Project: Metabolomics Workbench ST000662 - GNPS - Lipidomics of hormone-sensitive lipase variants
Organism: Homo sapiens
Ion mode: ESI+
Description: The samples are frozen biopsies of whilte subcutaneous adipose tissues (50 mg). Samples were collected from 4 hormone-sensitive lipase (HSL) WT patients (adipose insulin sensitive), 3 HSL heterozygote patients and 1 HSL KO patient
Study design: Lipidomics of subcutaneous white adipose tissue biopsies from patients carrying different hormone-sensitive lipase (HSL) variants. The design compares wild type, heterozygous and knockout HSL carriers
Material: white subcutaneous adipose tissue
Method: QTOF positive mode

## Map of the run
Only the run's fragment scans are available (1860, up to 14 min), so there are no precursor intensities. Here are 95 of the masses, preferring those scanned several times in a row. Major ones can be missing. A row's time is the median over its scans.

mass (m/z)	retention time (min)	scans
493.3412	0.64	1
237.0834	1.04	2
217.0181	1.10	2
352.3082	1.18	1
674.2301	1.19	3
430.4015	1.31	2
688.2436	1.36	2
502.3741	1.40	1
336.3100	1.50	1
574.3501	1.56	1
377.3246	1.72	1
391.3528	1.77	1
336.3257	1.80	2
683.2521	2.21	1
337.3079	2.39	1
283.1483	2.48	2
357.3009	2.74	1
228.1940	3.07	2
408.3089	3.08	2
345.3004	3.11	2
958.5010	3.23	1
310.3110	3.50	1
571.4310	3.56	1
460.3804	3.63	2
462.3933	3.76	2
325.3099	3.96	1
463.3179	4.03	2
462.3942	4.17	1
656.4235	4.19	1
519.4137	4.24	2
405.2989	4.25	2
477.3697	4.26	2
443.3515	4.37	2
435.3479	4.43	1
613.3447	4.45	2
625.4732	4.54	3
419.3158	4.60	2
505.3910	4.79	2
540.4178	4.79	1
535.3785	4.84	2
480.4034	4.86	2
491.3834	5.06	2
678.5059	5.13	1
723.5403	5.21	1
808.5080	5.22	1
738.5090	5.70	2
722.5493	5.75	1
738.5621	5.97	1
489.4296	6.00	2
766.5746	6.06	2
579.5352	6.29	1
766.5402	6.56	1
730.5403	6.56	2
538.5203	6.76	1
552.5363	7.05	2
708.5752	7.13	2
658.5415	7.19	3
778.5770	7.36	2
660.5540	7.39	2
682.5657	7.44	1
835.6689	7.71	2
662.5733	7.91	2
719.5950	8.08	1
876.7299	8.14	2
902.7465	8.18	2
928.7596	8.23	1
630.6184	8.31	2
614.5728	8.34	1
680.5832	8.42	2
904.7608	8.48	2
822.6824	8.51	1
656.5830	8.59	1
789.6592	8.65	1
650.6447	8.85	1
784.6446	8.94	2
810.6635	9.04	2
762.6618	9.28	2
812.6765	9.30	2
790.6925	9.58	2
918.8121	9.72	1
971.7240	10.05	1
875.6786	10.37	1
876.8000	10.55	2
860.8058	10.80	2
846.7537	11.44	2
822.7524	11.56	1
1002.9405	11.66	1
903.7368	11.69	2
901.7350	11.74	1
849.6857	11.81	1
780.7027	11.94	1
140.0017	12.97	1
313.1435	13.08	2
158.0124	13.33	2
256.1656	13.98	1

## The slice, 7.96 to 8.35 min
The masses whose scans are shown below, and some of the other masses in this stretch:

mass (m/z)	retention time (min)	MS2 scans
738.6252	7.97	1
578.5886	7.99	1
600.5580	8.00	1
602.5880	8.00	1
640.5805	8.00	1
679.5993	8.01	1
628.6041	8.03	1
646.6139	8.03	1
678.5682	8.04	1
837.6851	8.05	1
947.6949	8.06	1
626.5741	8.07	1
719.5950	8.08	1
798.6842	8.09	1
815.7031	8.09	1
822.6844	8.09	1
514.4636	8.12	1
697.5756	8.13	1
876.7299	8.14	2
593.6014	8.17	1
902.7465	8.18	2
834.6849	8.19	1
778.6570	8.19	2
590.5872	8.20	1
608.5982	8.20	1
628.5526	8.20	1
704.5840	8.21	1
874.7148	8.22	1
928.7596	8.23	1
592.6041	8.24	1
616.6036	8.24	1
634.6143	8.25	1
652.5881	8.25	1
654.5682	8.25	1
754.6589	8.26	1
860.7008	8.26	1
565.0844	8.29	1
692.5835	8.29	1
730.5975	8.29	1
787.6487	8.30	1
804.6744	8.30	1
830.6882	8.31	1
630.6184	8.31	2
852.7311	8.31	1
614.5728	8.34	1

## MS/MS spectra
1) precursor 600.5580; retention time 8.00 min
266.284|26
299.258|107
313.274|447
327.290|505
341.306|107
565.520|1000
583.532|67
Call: DG 16:0_17:0, C36H70O5, [M+NH4]+; diacylglycerol by its class-specific fragments. The spectrum gives chain length, not branching or attachment site.
Peak assignments: 299.258 C18H35O3+; 313.274 C19H37O3+; 327.290 C20H39O3+; 341.306 C21H41O3+; 565.520 C36H69O4+ (H2O + NH3 lost); 583.532 C36H71O5+ (NH3 lost)

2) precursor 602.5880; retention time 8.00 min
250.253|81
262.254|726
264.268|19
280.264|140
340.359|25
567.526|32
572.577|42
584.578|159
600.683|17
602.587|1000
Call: Ion formula C40H76NO2+; adduct and structure open. Estimated probability 1.00. Class: Fatty Acyls.
Peak assignments: 250.253 C17H32N+; 262.254 C18H32N+; 280.264 C18H34NO+; 572.577 C39H74NO+ (CH2O lost); 584.578 C40H74NO+ (H2O lost); 602.587 precursor

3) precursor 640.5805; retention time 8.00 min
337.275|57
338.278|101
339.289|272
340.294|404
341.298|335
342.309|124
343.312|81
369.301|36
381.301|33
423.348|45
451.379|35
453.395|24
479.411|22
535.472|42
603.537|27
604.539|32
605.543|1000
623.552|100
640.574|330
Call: Ion formula probably C39H76NO5+. What was isolated is the M+2 isotope of that ion. Estimated probability 0.77.

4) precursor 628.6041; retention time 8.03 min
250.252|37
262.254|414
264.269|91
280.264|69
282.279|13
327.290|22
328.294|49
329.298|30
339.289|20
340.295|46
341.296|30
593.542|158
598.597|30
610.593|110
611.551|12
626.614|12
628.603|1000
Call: A weak lead: Cer 42:3;O2, C42H79NO3, [M+H-H2O]+. Estimated probability 0.61.
Peak assignments: 262.254 C18H32N+; 264.269 C18H34N+; 280.264 C18H34NO+; 598.597 C41H76NO+ (CH2O lost); 610.593 C42H76NO+ (H2O lost); 628.603 precursor

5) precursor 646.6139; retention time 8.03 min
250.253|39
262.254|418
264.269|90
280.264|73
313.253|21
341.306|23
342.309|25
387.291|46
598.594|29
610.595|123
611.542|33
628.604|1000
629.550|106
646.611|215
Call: Elutes with scan 4, and the two masses fit one molecule, C42H79NO3, as [M+H-H2O]+ there and [M+H]+ here. The ion is then C42H80NO3+.
Peak assignments: 262.254 C18H32N+; 264.269 C18H34N+; 280.264 C18H34NO+; 610.595 C42H76NO+ (2 H2O lost); 628.604 C42H78NO2+ (H2O lost); 646.611 precursor

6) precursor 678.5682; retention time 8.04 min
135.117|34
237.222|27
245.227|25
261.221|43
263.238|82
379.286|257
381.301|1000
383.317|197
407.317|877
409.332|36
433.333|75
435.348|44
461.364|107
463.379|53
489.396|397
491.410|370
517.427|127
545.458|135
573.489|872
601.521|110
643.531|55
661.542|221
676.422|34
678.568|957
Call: Lipid: TG 38:3 (C41H72O6, [M+NH4]+). Only the total of carbons and double bonds is known.
Peak assignments: 261.221 C18H29O+; 263.238 C18H31O+; 379.286 C23H39O4+; 381.301 C23H41O4+; 383.317 C23H43O4+; 407.317 C25H43O4+; 433.333 C27H45O4+; 435.348 C27H47O4+; 461.364 C29H49O4+; 463.379 C29H51O4+; 489.396 C31H53O4+; 491.410 C31H55O4+; 517.427 C33H57O4+; 545.458 C35H61O4+; 573.489 C37H65O4+; 601.521 C39H69O4+ (C2H7NO2 lost); 643.531 C41H71O5+ (H2O + NH3 lost); 661.542 C41H73O6+ (NH3 lost); 678.568 precursor

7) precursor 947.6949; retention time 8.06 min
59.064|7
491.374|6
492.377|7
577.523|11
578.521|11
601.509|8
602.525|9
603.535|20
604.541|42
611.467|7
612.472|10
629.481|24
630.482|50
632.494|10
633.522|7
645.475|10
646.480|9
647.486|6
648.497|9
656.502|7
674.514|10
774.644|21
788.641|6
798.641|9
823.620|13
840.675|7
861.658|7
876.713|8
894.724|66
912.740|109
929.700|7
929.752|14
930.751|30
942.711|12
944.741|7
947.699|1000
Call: Ion formula probably C57H96NaO9+. This ion alone may not settle the call.

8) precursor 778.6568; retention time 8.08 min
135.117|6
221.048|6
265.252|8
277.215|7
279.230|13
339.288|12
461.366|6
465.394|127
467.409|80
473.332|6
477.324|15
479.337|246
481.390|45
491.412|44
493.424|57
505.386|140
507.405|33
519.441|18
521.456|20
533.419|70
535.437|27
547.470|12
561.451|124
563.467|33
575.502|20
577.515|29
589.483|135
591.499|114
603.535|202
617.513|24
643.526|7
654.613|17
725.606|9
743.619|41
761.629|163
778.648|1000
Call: Losses from the precursor: H2O + NH3 to 743.619. No confident formula. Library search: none. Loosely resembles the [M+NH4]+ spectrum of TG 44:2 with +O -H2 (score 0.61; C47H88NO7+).

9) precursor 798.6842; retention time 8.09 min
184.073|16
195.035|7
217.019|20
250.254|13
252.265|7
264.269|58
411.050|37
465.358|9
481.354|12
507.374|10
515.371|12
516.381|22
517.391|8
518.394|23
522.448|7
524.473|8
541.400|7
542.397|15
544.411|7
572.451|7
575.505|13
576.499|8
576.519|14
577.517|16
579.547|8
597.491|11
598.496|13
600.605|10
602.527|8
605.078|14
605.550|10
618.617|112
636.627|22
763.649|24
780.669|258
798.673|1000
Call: Ion C47H92NO8+, likely [M+H]+ of C47H91NO8; structure open. Estimated probability 0.92. Class: Sphingolipids.
Peak assignments: 250.254 C17H32N+; 264.269 C18H34N+; 576.519 C33H70NO6+; 618.617 C41H80NO2+; 636.627 C41H82NO3+; 763.649 C47H87O7+ (H2O + NH3 lost); 780.669 C47H90NO7+ (H2O lost)

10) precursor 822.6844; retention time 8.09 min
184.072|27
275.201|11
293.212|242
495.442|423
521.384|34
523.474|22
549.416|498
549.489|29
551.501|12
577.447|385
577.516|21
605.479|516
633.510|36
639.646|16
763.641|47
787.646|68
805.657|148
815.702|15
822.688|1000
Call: Ion formula probably C49H92NO8+.
Peak assignments: 293.212 C18H29O3+; 495.442 C31H59O4+; 521.384 C31H53O6+; 523.474 C33H63O4+; 549.416 C33H57O6+; 549.489 C35H65O4+; 577.447 C35H61O6+; 605.479 C37H65O6+; 633.510 C39H69O6+; 787.646 C49H87O7+ (H2O + NH3 lost); 805.657 C49H89O8+ (NH3 lost); 822.688 precursor

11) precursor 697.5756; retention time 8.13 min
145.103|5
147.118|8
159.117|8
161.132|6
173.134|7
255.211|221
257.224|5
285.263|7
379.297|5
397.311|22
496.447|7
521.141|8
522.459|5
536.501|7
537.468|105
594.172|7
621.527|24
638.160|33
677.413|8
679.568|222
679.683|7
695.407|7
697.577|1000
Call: Ion formula probably C45H77O5+. Estimated probability 0.70.
Peak assignments: 255.211 C19H27+; 397.311 C27H41O2+; 537.468 C37H61O2+; 621.527 C42H69O3+ (C3H8O2 lost); 679.568 C45H75O4+ (H2O lost); 697.577 precursor

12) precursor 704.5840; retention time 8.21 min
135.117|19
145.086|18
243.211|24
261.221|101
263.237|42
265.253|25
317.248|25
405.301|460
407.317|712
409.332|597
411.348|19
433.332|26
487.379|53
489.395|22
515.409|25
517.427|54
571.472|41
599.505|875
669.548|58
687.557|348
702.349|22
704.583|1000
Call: triacylglycerol; TG 40:4; C43H74O6; [M+NH4]+.
Peak assignments: 261.221 C18H29O+; 263.237 C18H31O+; 405.301 C25H41O4+; 407.317 C25H43O4+; 409.332 C25H45O4+; 487.379 C31H51O4+; 517.427 C33H57O4+; 571.472 C37H63O4+; 599.505 C39H67O4+; 669.548 C43H73O5+ (H2O + NH3 lost); 687.557 C43H75O6+ (NH3 lost); 704.583 precursor

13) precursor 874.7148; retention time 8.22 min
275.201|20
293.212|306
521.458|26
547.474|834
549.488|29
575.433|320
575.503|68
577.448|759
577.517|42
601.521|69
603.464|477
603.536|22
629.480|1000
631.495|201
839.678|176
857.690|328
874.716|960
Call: Ion formula probably C53H96NO8+.
Peak assignments: 293.212 C18H29O3+; 547.474 C35H63O4+; 575.433 C35H59O6+; 575.503 C37H67O4+; 577.448 C35H61O6+; 577.517 C37H69O4+; 601.521 C39H69O4+; 603.464 C37H63O6+; 629.480 C39H65O6+; 631.495 C39H67O6+; 839.678 C53H91O7+ (H2O + NH3 lost); 857.690 C53H93O8+ (NH3 lost); 874.716 precursor

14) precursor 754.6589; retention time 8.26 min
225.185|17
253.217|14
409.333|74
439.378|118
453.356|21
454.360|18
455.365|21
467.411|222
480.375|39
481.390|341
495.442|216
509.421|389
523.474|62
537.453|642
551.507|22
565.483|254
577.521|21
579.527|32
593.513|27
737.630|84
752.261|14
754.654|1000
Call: Ion formula probably C45H88NO7+. Estimated probability 0.54.
Peak assignments: 409.333 C25H45O4+; 439.378 C27H51O4+; 467.411 C29H55O4+; 481.390 C29H53O5+; 495.442 C31H59O4+; 509.421 C31H57O5+; 523.474 C33H63O4+; 537.453 C33H61O5+; 565.483 C35H65O5+; 593.513 C37H69O5+; 737.630 C45H85O7+ (NH3 lost); 754.654 precursor

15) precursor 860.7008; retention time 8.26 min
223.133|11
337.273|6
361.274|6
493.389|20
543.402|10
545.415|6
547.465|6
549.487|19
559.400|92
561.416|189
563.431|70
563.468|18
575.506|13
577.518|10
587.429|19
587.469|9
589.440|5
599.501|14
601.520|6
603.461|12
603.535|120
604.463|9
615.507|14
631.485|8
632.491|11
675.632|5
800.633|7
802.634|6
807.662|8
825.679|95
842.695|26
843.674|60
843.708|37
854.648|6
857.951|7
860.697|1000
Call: Losses from the precursor: NH3 to 843.674, H2O to 842.695. No confident formula. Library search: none.

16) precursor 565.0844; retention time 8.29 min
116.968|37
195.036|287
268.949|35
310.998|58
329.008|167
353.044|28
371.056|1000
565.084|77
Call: Formula candidates: C27H22N2O8PS+ 0.10. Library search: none.

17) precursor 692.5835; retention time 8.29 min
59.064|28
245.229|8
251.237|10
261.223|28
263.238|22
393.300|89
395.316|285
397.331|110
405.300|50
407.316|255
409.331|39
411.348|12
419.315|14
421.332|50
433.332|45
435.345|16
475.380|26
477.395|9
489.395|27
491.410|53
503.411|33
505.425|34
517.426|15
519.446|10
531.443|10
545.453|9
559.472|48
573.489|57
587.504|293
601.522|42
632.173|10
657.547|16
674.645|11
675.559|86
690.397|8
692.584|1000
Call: [M+NH4]+ of TG 39:3, C42H74O6 (rule-based lipid annotation). Sum composition; the individual chains are not resolved.
Peak assignments: 261.223 C18H29O+; 263.238 C18H31O+; 393.300 C24H41O4+; 395.316 C24H43O4+; 397.331 C24H45O4+; 405.300 C25H41O4+; 407.316 C25H43O4+; 409.331 C25H45O4+; 411.348 C25H47O4+; 419.315 C26H43O4+; 421.332 C26H45O4+; 433.332 C27H45O4+; 435.345 C27H47O4+; 475.380 C30H51O4+; 489.395 C31H53O4+; 491.410 C31H55O4+; 503.411 C32H55O4+; 505.425 C32H57O4+; 517.426 C33H57O4+; 559.472 C36H63O4+; 573.489 C37H65O4+; 587.504 C38H67O4+; 601.522 C39H69O4+ (C3H9NO2 lost); 657.547 C42H73O5+ (H2O + NH3 lost); 675.559 C42H75O6+ (NH3 lost); 692.584 precursor

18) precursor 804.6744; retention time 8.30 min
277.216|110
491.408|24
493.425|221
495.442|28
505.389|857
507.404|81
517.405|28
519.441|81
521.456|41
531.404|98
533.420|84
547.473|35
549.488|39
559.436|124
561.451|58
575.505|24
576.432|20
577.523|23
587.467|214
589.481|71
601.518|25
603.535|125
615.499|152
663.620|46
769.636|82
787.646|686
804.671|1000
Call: Ion formula probably C49H90NO7+.
Peak assignments: 277.216 C18H29O2+; 493.425 C31H57O4+; 505.389 C31H53O5+; 507.404 C31H55O5+; 519.441 C33H59O4+; 521.456 C33H61O4+; 531.404 C33H55O5+; 533.420 C33H57O5+; 547.473 C35H63O4+; 549.488 C35H65O4+; 559.436 C35H59O5+; 561.451 C35H61O5+; 587.467 C37H63O5+; 589.481 C37H65O5+; 603.535 C39H71O4+; 615.499 C39H67O5+; 769.636 C49H85O6+ (H2O + NH3 lost); 787.646 C49H87O7+ (NH3 lost); 804.671 precursor

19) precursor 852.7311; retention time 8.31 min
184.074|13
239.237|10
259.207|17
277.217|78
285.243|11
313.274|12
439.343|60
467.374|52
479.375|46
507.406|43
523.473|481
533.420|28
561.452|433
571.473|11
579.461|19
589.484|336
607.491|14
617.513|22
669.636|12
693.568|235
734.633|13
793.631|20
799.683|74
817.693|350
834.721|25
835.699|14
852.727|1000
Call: Ion formula probably C51H98NO8+.
Peak assignments: 277.217 C18H29O2+; 439.343 C26H47O5+; 467.374 C28H51O5+; 479.375 C29H51O5+; 507.406 C31H55O5+; 523.473 C33H63O4+; 693.568 C42H77O7+; 799.683 C51H91O6+ (2 H2O + NH3 lost); 817.693 C51H93O7+ (H2O + NH3 lost); 834.721 C51H96NO7+ (H2O lost); 852.727 precursor

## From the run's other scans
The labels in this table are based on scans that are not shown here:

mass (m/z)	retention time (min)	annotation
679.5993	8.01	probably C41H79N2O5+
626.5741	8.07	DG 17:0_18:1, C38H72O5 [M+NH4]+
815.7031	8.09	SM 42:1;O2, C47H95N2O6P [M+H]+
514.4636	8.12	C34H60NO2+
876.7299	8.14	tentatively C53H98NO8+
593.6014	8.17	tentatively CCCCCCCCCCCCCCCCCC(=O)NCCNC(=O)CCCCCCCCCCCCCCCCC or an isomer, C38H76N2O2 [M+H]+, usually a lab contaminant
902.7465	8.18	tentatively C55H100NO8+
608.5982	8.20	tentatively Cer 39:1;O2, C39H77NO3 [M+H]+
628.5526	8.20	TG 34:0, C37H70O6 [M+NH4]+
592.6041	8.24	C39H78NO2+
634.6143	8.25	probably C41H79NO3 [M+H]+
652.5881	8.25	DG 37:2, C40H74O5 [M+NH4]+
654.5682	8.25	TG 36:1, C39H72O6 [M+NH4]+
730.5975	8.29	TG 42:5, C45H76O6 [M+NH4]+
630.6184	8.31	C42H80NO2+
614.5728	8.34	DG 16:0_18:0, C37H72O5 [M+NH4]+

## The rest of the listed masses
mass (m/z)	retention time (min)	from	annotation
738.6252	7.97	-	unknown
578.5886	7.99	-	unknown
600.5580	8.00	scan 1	DG 16:0_17:0, C36H70O5 [M+NH4]+
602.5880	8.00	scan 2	C40H76NO2+
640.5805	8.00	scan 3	perhaps an isotope peak of C39H76NO5+
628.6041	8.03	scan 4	tentatively Cer 42:3;O2, C42H79NO3 [M+H-H2O]+
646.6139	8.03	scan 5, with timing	probably [M+H]+ of the molecule that gives 628.6041 (tentatively Cer 42:3;O2)
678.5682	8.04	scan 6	TG 38:3, C41H72O6 [M+NH4]+
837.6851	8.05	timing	probably [M+Na]+ of the molecule that gives 815.7031 (SM 42:1;O2)
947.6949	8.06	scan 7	tentatively C57H96NaO9+
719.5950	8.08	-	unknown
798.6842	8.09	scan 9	probably C47H91NO8 [M+H]+
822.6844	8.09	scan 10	tentatively C49H92NO8+
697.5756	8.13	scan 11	tentatively C45H77O5+
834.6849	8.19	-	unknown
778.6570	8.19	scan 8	unknown
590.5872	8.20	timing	probably [M+H-H2O]+ of the molecule that gives 608.5982 (tentatively Cer 39:1;O2)
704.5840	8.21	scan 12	TG 40:4, C43H74O6 [M+NH4]+
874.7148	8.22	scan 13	tentatively C53H96NO8+
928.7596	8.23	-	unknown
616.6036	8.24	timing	probably [M+H-H2O]+ of the molecule that gives 634.6143 (C41H79NO3)
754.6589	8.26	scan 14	tentatively C45H88NO7+
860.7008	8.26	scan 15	unknown
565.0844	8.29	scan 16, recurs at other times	unknown (perhaps background, or a peak's tail)
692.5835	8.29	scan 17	TG 39:3, C42H74O6 [M+NH4]+
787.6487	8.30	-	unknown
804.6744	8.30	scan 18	tentatively C49H90NO7+
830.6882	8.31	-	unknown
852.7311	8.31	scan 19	tentatively C51H98NO8+

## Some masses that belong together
- At 8.03 min, 2 masses probably come from one molecule, tentatively Cer 42:3;O2 (C42H79NO3): 628.6041 [M+H-H2O]+ and 646.6139 [M+H]+.
- At 8.09 min, 2 masses probably come from one molecule, SM 42:1;O2 (C47H95N2O6P): 815.7031 [M+H]+ and 837.6851 [M+Na]+.
- At 8.20 min, 2 masses probably come from one molecule, tentatively Cer 39:1;O2 (C39H77NO3): 608.5982 [M+H]+ and 590.5872 [M+H-H2O]+.
- At 8.25 min, 2 masses probably come from one molecule, C41H79NO3: 634.6143 [M+H]+ and 616.6036 [M+H-H2O]+.